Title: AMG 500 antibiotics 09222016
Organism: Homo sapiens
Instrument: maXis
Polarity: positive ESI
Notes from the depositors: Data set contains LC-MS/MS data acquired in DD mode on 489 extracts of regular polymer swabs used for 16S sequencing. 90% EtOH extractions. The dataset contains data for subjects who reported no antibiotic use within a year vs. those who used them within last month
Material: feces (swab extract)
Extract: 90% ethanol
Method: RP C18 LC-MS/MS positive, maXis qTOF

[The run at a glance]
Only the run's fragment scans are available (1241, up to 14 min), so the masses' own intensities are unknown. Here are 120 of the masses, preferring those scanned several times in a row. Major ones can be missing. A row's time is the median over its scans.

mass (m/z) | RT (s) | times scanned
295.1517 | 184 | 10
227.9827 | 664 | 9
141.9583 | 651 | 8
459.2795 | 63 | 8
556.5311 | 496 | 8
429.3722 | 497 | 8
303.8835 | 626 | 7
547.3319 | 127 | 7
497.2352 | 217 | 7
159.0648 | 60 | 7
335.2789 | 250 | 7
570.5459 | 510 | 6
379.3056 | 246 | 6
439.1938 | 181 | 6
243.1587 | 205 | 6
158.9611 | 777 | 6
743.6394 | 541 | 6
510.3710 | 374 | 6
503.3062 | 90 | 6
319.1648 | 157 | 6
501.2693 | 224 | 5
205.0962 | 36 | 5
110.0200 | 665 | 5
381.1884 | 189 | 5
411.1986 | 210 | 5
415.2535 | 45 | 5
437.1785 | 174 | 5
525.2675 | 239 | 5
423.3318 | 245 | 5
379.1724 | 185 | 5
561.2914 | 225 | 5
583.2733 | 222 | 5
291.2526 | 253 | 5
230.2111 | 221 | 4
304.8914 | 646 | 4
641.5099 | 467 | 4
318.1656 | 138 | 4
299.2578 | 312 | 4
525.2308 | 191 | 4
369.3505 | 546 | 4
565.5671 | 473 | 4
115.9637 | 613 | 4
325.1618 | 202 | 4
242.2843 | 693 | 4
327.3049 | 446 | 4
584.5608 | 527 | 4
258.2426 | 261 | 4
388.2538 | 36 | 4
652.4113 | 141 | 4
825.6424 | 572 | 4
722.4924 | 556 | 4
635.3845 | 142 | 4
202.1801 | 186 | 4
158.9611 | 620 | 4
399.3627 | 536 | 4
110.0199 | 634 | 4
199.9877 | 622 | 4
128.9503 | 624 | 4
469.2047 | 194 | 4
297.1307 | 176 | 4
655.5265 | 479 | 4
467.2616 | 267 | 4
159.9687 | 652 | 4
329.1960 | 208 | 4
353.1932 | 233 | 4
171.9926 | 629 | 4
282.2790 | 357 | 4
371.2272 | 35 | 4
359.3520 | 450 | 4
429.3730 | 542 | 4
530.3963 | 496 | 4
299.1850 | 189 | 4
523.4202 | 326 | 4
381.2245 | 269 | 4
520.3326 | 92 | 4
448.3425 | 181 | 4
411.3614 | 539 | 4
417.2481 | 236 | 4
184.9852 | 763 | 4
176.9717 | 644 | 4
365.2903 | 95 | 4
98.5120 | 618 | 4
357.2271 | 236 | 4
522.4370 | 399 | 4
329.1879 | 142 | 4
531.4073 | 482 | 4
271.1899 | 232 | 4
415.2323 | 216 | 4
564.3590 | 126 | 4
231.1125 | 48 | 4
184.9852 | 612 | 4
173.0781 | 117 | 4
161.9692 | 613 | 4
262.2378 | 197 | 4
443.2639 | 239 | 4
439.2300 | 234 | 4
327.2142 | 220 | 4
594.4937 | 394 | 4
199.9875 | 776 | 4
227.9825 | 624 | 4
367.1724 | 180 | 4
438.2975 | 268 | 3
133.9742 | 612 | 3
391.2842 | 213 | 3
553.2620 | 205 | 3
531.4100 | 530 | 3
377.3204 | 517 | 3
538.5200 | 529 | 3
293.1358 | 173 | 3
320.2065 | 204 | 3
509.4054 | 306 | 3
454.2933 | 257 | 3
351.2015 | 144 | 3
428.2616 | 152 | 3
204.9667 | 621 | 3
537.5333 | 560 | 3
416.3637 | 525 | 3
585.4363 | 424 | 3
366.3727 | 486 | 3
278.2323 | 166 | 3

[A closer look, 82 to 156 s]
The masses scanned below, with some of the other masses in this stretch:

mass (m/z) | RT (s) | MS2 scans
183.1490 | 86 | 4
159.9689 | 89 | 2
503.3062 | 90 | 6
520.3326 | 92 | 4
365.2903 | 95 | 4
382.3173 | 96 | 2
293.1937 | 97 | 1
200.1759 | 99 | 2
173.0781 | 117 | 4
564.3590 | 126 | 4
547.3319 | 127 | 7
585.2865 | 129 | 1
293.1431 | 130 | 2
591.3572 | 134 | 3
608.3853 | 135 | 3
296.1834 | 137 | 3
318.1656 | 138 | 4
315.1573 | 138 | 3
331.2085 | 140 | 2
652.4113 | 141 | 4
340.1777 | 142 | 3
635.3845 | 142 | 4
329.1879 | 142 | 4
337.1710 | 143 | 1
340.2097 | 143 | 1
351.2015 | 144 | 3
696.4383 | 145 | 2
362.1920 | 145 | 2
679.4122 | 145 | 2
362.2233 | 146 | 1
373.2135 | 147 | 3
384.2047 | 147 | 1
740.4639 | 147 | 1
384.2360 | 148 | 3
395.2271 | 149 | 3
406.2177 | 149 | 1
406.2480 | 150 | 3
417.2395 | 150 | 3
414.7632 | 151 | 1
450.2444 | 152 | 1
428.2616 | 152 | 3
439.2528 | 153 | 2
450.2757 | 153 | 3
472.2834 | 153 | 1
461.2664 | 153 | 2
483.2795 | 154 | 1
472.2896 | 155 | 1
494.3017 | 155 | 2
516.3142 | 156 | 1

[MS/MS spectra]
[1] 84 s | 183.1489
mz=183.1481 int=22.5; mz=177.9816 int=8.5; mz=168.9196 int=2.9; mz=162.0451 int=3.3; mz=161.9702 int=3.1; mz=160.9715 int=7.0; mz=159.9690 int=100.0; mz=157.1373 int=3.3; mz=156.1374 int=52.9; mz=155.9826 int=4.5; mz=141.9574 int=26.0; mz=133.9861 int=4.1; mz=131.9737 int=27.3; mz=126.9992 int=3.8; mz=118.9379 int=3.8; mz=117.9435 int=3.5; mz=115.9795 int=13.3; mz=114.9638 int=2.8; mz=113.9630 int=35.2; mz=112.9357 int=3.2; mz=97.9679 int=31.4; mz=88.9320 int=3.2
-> C10H19N2O+; most likely C10H18N2O as [M+H]+. No structure assigned. Some main peaks are unassigned, so the spectrum may be mixed.

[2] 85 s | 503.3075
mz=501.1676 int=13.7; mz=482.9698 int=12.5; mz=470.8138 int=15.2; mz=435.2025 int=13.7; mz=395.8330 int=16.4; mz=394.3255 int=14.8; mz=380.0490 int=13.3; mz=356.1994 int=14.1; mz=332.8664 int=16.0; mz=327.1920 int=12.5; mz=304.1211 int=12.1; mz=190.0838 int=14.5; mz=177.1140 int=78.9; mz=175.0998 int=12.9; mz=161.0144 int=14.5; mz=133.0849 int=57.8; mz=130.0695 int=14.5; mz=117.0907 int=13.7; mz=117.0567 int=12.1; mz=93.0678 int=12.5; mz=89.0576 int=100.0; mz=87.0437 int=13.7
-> Composition C22H47O12+; not identified further. Some main peaks are unassigned, so the spectrum may be mixed.

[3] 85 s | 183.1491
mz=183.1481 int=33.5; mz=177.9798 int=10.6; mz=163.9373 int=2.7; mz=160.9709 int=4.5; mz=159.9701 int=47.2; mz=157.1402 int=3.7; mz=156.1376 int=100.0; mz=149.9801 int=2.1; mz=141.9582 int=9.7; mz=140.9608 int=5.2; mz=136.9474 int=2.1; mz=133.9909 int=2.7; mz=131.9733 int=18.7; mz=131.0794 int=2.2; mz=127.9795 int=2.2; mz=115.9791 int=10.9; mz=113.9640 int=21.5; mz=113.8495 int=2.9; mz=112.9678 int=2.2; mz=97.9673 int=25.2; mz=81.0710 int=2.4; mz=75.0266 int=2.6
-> C10H19N2O+; most likely C10H18N2O as [M+H]+. No structure assigned. Some main peaks are unassigned, so the spectrum may be mixed.

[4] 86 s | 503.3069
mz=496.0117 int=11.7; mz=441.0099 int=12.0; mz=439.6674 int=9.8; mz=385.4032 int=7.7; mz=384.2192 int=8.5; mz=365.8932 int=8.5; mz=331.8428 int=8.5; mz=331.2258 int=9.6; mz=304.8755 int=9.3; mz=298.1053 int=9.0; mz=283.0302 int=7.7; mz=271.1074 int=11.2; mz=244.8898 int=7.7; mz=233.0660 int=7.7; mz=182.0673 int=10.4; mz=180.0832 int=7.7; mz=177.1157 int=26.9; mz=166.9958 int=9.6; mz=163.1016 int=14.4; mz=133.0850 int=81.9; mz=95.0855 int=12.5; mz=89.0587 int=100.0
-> [M+H]+ of C22H46O12, probably undecaethylene glycol, OCCOCCOCCOCCOCCOCCOCCOCCOCCOCCOCCO. Class: Organooxygen compounds.
Possible structures for C22H46O12 [M+H]+ (probability): undecaethylene glycol, OCCOCCOCCOCCOCCOCCOCCOCCOCCOCCOCCO, p=0.83; other, p=0.17
Assigned peaks: m/z 89.0587 C4H9O2+ from *CCOCCO; m/z 95.0855 C7H11+; m/z 133.0850 C6H13O3+ from *CCOCCOCCO; m/z 233.0660 C9H13O7+

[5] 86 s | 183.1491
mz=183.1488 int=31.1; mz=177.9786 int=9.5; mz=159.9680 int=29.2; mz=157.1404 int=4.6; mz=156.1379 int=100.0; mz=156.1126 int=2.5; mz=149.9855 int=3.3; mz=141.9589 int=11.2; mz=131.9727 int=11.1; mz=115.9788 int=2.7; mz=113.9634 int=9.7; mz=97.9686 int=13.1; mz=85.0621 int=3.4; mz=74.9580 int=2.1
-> C10H19N2O+; most likely C10H18N2O as [M+H]+. No structure assigned.
Assigned peaks: m/z 156.1379 C9H18NO+ (HCN lost); m/z 183.1488 precursor

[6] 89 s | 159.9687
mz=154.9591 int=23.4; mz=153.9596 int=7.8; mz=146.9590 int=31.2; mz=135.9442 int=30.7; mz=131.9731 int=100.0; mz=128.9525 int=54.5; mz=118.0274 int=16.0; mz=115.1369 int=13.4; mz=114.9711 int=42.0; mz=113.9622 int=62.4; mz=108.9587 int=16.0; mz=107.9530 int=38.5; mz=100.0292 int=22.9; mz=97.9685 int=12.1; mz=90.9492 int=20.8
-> Tentative composition C4H2NO4S+. A better scan would help confirm this.

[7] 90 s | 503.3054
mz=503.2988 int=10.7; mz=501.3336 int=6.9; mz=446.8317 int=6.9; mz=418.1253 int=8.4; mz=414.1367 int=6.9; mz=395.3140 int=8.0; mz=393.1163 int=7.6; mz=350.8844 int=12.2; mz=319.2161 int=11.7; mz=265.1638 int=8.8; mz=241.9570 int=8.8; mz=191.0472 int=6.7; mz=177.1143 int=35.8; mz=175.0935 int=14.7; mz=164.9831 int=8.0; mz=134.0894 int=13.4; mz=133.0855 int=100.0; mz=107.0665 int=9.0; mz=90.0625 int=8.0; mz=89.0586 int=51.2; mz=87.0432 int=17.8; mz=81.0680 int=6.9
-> [M+H]+ of C22H46O12, probably undecaethylene glycol, OCCOCCOCCOCCOCCOCCOCCOCCOCCOCCOCCO.
Possible structures for C22H46O12 [M+H]+ (probability): undecaethylene glycol, OCCOCCOCCOCCOCCOCCOCCOCCOCCOCCOCCO, p=0.83; other, p=0.17
Assigned peaks: m/z 87.0432 C4H7O2+; m/z 89.0586 C4H9O2+ from *CCOCCO; m/z 133.0855 C6H13O3+ from *CCOCCOCCO; m/z 265.1638 C12H25O6+ from *CCOCCOCCOCCOCCOCCO

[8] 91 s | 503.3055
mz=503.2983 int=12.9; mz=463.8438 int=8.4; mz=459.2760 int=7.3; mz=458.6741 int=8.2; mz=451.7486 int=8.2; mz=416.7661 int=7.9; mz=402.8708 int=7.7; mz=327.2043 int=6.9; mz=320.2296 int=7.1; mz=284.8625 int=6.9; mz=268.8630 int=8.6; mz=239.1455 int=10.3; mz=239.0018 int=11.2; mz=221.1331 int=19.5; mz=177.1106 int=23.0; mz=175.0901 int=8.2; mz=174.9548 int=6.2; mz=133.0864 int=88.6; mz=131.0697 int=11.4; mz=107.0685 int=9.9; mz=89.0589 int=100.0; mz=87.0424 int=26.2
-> [M+H]+ of C22H46O12, probably undecaethylene glycol, OCCOCCOCCOCCOCCOCCOCCOCCOCCOCCOCCO.
Possible structures for C22H46O12 [M+H]+ (probability): undecaethylene glycol, OCCOCCOCCOCCOCCOCCOCCOCCOCCOCCOCCO, p=0.83; other, p=0.17
Assigned peaks: m/z 89.0589 C4H9O2+ from *CCOCCO; m/z 131.0697 C6H11O3+; m/z 133.0864 C6H13O3+ from *CCOCCOCCO; m/z 177.1106 C8H17O4+ from *CCOCCOCCOCCO; m/z 221.1331 C17H17+; m/z 459.2760 C20H43O11+ (C2H4O lost)

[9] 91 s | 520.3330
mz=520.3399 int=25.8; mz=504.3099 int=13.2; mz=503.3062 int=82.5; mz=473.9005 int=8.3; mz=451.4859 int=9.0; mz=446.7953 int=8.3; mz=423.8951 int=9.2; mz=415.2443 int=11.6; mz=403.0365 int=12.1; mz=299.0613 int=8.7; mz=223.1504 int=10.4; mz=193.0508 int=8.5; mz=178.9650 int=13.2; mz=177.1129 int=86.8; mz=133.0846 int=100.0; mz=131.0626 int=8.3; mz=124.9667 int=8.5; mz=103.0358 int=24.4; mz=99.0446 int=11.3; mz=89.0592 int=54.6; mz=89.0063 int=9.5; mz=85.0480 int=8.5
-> Comes out with scan 4, and together they fit one molecule, C22H46O12, as [M+H]+ there and [M+NH4]+ here. [M+NH4]+ of C22H46O12, probably undecaethylene glycol, OCCOCCOCCOCCOCCOCCOCCOCCOCCOCCOCCO. Class: Organooxygen compounds.
Possible structures for C22H46O12 [M+NH4]+ (probability): undecaethylene glycol, OCCOCCOCCOCCOCCOCCOCCOCCOCCOCCOCCO, p=0.83; other, p=0.17
Assigned peaks: m/z 89.0592 C4H9O2+ from *CCOCCO; m/z 99.0446 C5H7O2+; m/z 133.0846 C6H13O3+ from *CCOCCOCCO; m/z 503.3062 C22H47O12+ (NH3 lost)

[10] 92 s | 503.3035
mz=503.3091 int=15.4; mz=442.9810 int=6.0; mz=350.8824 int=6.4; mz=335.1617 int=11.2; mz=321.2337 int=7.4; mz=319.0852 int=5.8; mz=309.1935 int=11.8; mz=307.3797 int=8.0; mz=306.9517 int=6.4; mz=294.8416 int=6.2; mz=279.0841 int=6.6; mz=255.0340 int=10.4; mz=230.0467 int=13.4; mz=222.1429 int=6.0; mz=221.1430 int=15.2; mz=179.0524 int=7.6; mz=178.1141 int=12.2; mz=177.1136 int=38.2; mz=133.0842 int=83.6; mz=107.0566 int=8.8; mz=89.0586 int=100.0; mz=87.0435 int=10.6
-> [M+H]+ of C22H46O12, probably undecaethylene glycol, OCCOCCOCCOCCOCCOCCOCCOCCOCCOCCOCCO.

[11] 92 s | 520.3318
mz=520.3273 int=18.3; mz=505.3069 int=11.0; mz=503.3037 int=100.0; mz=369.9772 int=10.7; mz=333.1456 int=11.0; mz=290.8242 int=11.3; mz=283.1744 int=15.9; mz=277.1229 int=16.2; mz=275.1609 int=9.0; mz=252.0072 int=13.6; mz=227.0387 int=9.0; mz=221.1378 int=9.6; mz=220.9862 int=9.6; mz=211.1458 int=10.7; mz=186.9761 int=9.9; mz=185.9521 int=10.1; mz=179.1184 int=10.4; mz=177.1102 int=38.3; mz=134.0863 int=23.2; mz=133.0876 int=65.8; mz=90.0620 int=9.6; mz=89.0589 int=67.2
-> Elutes with scan 4, and together they fit one molecule, C22H46O12, as [M+H]+ there and [M+NH4]+ here. So this ion is probably C22H50NO12+.
Assigned peaks: m/z 89.0589 C4H9O2+; m/z 221.1378 C10H21O5+; m/z 227.0387 C6H11O9+; m/z 283.1744 C12H27O7+; m/z 503.3037 C22H47O12+ (NH3 lost); m/z 520.3273 precursor

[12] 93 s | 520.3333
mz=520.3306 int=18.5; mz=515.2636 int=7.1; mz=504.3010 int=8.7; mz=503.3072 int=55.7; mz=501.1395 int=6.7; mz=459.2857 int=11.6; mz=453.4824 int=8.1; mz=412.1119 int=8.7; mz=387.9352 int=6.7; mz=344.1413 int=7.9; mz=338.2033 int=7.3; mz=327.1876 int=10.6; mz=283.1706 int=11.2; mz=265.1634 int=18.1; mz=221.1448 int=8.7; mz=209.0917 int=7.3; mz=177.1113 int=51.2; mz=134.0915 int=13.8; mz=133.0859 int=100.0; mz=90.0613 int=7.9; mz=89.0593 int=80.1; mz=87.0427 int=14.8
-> Comes out with scan 4, and the two masses fit one molecule, C22H46O12, as [M+H]+ there and [M+NH4]+ here. [M+NH4]+ of C22H46O12, probably undecaethylene glycol, OCCOCCOCCOCCOCCOCCOCCOCCOCCOCCOCCO.
Possible structures for C22H46O12 [M+NH4]+ (probability): undecaethylene glycol, OCCOCCOCCOCCOCCOCCOCCOCCOCCOCCOCCO, p=0.86; other, p=0.14
Assigned peaks: m/z 89.0593 C4H9O2+ from *CCOCCO; m/z 133.0859 C6H13O3+ from *CCOCCOCCO; m/z 177.1113 C8H17O4+ from *CCOCCOCCOCCO; m/z 265.1634 C12H25O6+ from *CCOCCOCCOCCOCCOCCO; m/z 503.3072 C22H47O12+ (NH3 lost); m/z 504.3010 C21H46NO12+ (CH4 lost); m/z 520.3306 precursor

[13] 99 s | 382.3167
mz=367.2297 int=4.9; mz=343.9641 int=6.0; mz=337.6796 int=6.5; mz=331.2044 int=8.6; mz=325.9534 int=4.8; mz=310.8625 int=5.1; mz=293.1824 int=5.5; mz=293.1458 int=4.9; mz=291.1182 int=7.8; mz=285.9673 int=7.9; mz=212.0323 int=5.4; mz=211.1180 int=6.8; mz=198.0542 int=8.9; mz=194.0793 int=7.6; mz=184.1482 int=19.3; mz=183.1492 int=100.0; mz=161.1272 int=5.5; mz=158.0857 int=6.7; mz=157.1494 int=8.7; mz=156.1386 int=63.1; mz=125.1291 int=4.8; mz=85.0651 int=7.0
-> Low-mass fragments fit 156.1386 C9H18NO+, 85.0651 C5H9O+. Formula: undetermined. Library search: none.

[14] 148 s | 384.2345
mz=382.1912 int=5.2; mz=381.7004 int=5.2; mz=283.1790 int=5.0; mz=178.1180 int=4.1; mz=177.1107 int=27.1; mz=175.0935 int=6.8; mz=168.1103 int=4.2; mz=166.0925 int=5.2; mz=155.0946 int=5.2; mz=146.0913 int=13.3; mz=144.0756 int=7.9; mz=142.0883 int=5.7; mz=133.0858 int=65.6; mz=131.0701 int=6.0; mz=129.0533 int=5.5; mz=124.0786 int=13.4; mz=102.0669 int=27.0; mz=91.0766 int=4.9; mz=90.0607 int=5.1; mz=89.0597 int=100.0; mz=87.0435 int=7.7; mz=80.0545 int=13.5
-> Low-mass fragments fit 146.0913 C5H12N3O2+, 144.0756 C5H10N3O2+, 89.0597 C4H9O2+, 87.0435 C4H7O2+. Formula: undetermined. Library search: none.

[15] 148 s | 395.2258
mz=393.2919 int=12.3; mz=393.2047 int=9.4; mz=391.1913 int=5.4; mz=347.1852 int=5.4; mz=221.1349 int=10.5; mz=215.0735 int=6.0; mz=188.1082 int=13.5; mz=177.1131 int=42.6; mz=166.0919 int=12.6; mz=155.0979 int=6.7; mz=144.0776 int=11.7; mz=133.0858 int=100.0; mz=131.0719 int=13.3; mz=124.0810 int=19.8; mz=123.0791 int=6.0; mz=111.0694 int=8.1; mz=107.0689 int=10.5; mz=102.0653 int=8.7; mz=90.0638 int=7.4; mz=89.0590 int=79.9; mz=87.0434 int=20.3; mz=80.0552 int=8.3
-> Likely magnesium adduct ion: MgC18H33N3O5+.

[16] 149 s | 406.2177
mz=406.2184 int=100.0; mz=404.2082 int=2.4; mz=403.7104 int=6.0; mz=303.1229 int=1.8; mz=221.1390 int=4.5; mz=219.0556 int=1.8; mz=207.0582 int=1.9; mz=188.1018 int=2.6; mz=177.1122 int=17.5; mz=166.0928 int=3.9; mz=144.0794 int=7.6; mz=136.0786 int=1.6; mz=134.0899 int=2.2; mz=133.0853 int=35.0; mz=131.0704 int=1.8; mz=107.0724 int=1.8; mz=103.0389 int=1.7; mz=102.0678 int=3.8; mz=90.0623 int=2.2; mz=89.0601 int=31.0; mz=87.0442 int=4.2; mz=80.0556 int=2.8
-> Low-mass fragments fit 131.0704 C6H11O3+, 89.0601 C4H9O2+, 87.0442 C4H7O2+. Formula: undetermined. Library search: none.

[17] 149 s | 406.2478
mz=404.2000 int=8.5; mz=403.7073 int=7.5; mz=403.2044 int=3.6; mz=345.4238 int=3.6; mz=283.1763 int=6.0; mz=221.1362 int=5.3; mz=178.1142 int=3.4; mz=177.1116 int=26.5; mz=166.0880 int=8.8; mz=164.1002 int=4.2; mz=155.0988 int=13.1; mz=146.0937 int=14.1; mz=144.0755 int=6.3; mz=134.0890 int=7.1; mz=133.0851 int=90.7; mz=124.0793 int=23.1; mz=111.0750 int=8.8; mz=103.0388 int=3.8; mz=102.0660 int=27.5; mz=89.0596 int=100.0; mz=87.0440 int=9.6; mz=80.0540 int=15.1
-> Low-mass fragments fit 144.0755 C5H10N3O2+, 89.0596 C4H9O2+, 87.0440 C4H7O2+. Formula: undetermined. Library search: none.

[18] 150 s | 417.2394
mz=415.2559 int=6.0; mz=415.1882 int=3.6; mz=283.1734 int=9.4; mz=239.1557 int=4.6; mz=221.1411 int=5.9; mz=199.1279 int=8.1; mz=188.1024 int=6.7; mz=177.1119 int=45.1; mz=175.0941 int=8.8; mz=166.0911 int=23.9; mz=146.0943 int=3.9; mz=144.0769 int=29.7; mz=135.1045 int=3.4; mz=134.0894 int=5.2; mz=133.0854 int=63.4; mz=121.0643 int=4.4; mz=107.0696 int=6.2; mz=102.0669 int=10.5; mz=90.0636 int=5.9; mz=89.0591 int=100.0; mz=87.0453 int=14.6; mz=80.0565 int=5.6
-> Likely magnesium adduct ion: MgC13H37N4O9+.

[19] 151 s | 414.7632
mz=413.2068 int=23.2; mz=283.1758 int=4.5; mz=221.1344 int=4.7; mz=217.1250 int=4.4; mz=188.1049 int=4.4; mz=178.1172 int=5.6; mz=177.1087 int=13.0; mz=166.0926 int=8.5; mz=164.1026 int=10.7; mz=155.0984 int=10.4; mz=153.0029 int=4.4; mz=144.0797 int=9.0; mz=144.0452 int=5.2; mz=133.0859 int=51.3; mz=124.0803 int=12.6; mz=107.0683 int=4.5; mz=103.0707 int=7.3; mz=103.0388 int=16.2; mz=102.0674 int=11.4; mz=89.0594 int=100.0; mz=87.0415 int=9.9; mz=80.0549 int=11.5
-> Low-mass fragments fit 144.0797 C10H10N+, 133.0859 C6H13O3+, 103.0388 C4H7O3+, 89.0594 C4H9O2+. Formula: undetermined. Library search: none.

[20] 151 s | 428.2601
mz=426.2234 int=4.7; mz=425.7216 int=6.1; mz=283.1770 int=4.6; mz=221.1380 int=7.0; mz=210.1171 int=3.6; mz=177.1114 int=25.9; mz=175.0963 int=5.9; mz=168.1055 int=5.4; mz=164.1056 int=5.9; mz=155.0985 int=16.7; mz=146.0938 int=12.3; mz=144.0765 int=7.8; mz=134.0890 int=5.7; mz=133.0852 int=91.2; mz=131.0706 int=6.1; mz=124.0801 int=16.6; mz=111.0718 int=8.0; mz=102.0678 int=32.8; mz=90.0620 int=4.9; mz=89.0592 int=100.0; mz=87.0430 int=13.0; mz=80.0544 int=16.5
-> Low-mass fragments fit 131.0706 C6H11O3+, 89.0592 C4H9O2+, 87.0430 C4H7O2+. Formula: undetermined. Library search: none.

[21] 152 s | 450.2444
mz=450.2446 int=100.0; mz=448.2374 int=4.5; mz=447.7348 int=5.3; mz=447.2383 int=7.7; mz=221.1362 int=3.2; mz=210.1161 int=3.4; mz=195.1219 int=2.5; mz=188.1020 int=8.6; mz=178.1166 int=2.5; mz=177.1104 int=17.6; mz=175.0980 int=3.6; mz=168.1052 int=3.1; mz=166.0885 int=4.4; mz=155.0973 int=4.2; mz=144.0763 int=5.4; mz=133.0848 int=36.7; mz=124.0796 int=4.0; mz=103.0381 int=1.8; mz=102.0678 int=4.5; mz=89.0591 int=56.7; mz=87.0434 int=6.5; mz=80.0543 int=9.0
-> Low-mass fragments fit 89.0591 C4H9O2+, 87.0434 C4H7O2+. Formula: undetermined. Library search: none.

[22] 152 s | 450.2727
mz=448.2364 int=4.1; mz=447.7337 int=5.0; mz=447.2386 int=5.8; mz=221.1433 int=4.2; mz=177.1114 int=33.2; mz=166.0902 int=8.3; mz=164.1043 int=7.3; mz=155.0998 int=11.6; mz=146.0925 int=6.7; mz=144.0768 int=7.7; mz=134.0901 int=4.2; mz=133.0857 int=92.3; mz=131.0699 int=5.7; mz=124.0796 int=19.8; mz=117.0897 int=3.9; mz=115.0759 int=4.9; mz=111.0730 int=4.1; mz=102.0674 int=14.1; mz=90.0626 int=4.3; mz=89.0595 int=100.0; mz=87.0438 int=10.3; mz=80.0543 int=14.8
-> Low-mass fragments fit 89.0595 C4H9O2+, 87.0438 C4H7O2+. Formula: undetermined. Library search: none.

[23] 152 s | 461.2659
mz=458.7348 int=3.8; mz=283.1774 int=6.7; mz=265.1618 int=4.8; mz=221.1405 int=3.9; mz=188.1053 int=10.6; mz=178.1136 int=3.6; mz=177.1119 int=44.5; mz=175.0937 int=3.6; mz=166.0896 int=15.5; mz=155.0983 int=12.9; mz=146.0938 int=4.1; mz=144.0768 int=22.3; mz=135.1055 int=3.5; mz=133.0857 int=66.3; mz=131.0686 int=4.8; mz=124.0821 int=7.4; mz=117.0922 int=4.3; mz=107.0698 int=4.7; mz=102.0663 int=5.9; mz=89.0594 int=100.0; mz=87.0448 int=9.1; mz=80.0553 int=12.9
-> Low-mass fragments fit 89.0594 C4H9O2+, 87.0448 C4H7O2+. Formula: undetermined. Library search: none.

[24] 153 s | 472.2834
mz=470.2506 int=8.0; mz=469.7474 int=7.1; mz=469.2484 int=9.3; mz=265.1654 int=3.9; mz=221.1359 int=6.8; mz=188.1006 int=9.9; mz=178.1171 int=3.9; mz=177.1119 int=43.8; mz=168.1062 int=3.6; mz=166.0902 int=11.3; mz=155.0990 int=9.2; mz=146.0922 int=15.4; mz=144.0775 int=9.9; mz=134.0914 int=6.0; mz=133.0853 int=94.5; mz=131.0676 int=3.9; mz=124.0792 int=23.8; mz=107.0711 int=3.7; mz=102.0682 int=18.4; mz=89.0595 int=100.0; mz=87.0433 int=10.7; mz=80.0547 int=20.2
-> Low-mass fragments fit 89.0595 C4H9O2+, 87.0433 C4H7O2+. Formula: undetermined. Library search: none.

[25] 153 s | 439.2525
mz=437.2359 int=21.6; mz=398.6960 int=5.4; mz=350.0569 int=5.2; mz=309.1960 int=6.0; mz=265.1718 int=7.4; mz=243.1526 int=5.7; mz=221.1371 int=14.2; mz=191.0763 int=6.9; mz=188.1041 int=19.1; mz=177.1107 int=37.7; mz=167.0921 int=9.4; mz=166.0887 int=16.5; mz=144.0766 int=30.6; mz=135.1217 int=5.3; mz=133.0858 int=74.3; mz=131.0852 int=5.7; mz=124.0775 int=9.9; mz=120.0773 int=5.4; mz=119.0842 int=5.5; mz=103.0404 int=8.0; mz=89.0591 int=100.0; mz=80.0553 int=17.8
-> Low-mass fragments fit 131.0852 C10H11+, 89.0591 C4H9O2+. Formula: undetermined. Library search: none.

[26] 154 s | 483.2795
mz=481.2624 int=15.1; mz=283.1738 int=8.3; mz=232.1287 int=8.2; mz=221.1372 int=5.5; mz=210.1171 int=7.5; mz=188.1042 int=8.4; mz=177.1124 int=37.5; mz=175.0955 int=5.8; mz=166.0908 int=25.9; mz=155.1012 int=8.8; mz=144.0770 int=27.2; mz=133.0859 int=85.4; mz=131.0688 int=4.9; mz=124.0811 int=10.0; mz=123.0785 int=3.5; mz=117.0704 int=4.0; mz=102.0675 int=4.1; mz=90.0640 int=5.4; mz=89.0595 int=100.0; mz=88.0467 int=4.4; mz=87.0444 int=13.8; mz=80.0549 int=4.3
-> Low-mass fragments fit 133.0859 C6H13O3+, 89.0595 C4H9O2+, 87.0444 C4H7O2+. Formula: undetermined. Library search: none.

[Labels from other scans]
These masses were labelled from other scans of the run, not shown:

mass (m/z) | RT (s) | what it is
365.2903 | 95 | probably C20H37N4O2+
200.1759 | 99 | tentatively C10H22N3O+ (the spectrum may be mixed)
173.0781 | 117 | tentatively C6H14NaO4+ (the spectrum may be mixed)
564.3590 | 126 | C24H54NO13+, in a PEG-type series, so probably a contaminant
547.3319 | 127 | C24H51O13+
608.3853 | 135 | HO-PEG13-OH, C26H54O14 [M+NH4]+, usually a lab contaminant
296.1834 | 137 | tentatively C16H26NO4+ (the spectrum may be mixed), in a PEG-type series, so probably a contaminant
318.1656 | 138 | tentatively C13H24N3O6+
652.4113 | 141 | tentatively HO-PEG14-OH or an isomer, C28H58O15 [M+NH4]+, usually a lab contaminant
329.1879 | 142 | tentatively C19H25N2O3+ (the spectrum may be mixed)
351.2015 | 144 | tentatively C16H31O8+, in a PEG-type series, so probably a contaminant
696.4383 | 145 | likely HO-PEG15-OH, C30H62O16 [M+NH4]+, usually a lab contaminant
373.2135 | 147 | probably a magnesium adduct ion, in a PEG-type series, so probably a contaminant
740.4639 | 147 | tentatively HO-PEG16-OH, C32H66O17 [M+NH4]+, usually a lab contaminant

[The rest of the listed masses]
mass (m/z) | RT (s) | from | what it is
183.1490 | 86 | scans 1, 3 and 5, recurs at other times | probably C10H18N2O [M+H]+ (the spectrum may be mixed) (perhaps background, or a peak's tail)
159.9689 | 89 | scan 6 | tentatively C4H2NO4S+
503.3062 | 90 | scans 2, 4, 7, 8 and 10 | likely undecaethylene glycol, C22H46O12 [M+H]+, usually a lab contaminant
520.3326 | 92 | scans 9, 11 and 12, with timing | probably [M+NH4]+ of the molecule that gives 503.3062 (likely undecaethylene glycol), usually a lab contaminant
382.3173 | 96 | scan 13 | unknown
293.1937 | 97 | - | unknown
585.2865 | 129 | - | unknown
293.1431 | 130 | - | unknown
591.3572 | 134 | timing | probably [M+H]+ of the molecule that gives 608.3853 (HO-PEG13-OH), usually a lab contaminant
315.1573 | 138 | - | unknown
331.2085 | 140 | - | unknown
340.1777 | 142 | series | likely a PEG-type polymer or detergent, in a series 44.026 Da apart in neutral mass
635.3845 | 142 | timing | probably [M+H]+ of the molecule that gives 652.4113 (tentatively HO-PEG14-OH or an isomer), usually a lab contaminant
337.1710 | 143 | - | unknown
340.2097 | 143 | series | likely a PEG-type polymer or detergent, in a series 44.026 Da apart in neutral mass
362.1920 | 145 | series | likely a PEG-type polymer or detergent, in a series 44.026 Da apart in neutral mass
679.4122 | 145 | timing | probably [M+H]+ of the molecule that gives 696.4383 (likely HO-PEG15-OH), usually a lab contaminant
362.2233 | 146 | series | likely a PEG-type polymer or detergent, in a series 44.026 Da apart in neutral mass
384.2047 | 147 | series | likely a PEG-type polymer or detergent, in a series 44.026 Da apart in neutral mass
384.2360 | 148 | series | likely a PEG-type polymer or detergent, in a series 44.026 Da apart in neutral mass
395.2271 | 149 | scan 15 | probably a magnesium adduct ion, in a PEG-type series, so probably a contaminant
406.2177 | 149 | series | likely a PEG-type polymer or detergent, in a series 44.026 Da apart in neutral mass
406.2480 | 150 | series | likely a PEG-type polymer or detergent, in a series 44.026 Da apart in neutral mass
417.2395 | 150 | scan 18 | probably a magnesium adduct ion, in a PEG-type series, so probably a contaminant
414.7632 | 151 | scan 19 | unknown
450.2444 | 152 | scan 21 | unknown
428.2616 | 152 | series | likely a PEG-type polymer or detergent, in a series 44.026 Da apart in neutral mass
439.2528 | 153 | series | likely a PEG-type polymer or detergent, in a series 44.026 Da apart in neutral mass
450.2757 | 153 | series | likely a PEG-type polymer or detergent, in a series 44.026 Da apart in neutral mass
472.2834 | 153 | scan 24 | unknown
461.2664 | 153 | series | likely a PEG-type polymer or detergent, in a series 44.026 Da apart in neutral mass
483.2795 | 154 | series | likely a PEG-type polymer or detergent, in a series 44.026 Da apart in neutral mass
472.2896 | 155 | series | likely a PEG-type polymer or detergent, in a series 44.026 Da apart in neutral mass
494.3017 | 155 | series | likely a PEG-type polymer or detergent, in a series 44.026 Da apart in neutral mass
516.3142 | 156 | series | likely a PEG-type polymer or detergent, in a series 44.026 Da apart in neutral mass

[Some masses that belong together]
- At 90 s, 2 masses probably come from one molecule, likely undecaethylene glycol (C22H46O12), usually a lab contaminant: 503.3062 [M+H]+ and 520.3326 [M+NH4]+.
- At 135 s, 2 masses probably come from one molecule, HO-PEG13-OH (C26H54O14), usually a lab contaminant: 608.3853 [M+NH4]+ and 591.3572 [M+H]+.
- At 141 s, 2 masses probably come from one molecule, tentatively HO-PEG14-OH or an isomer (C28H58O15), usually a lab contaminant: 652.4113 [M+NH4]+ and 635.3845 [M+H]+.
- At 145 s, 2 masses probably come from one molecule, likely HO-PEG15-OH (C30H62O16), usually a lab contaminant: 696.4383 [M+NH4]+ and 679.4122 [M+H]+.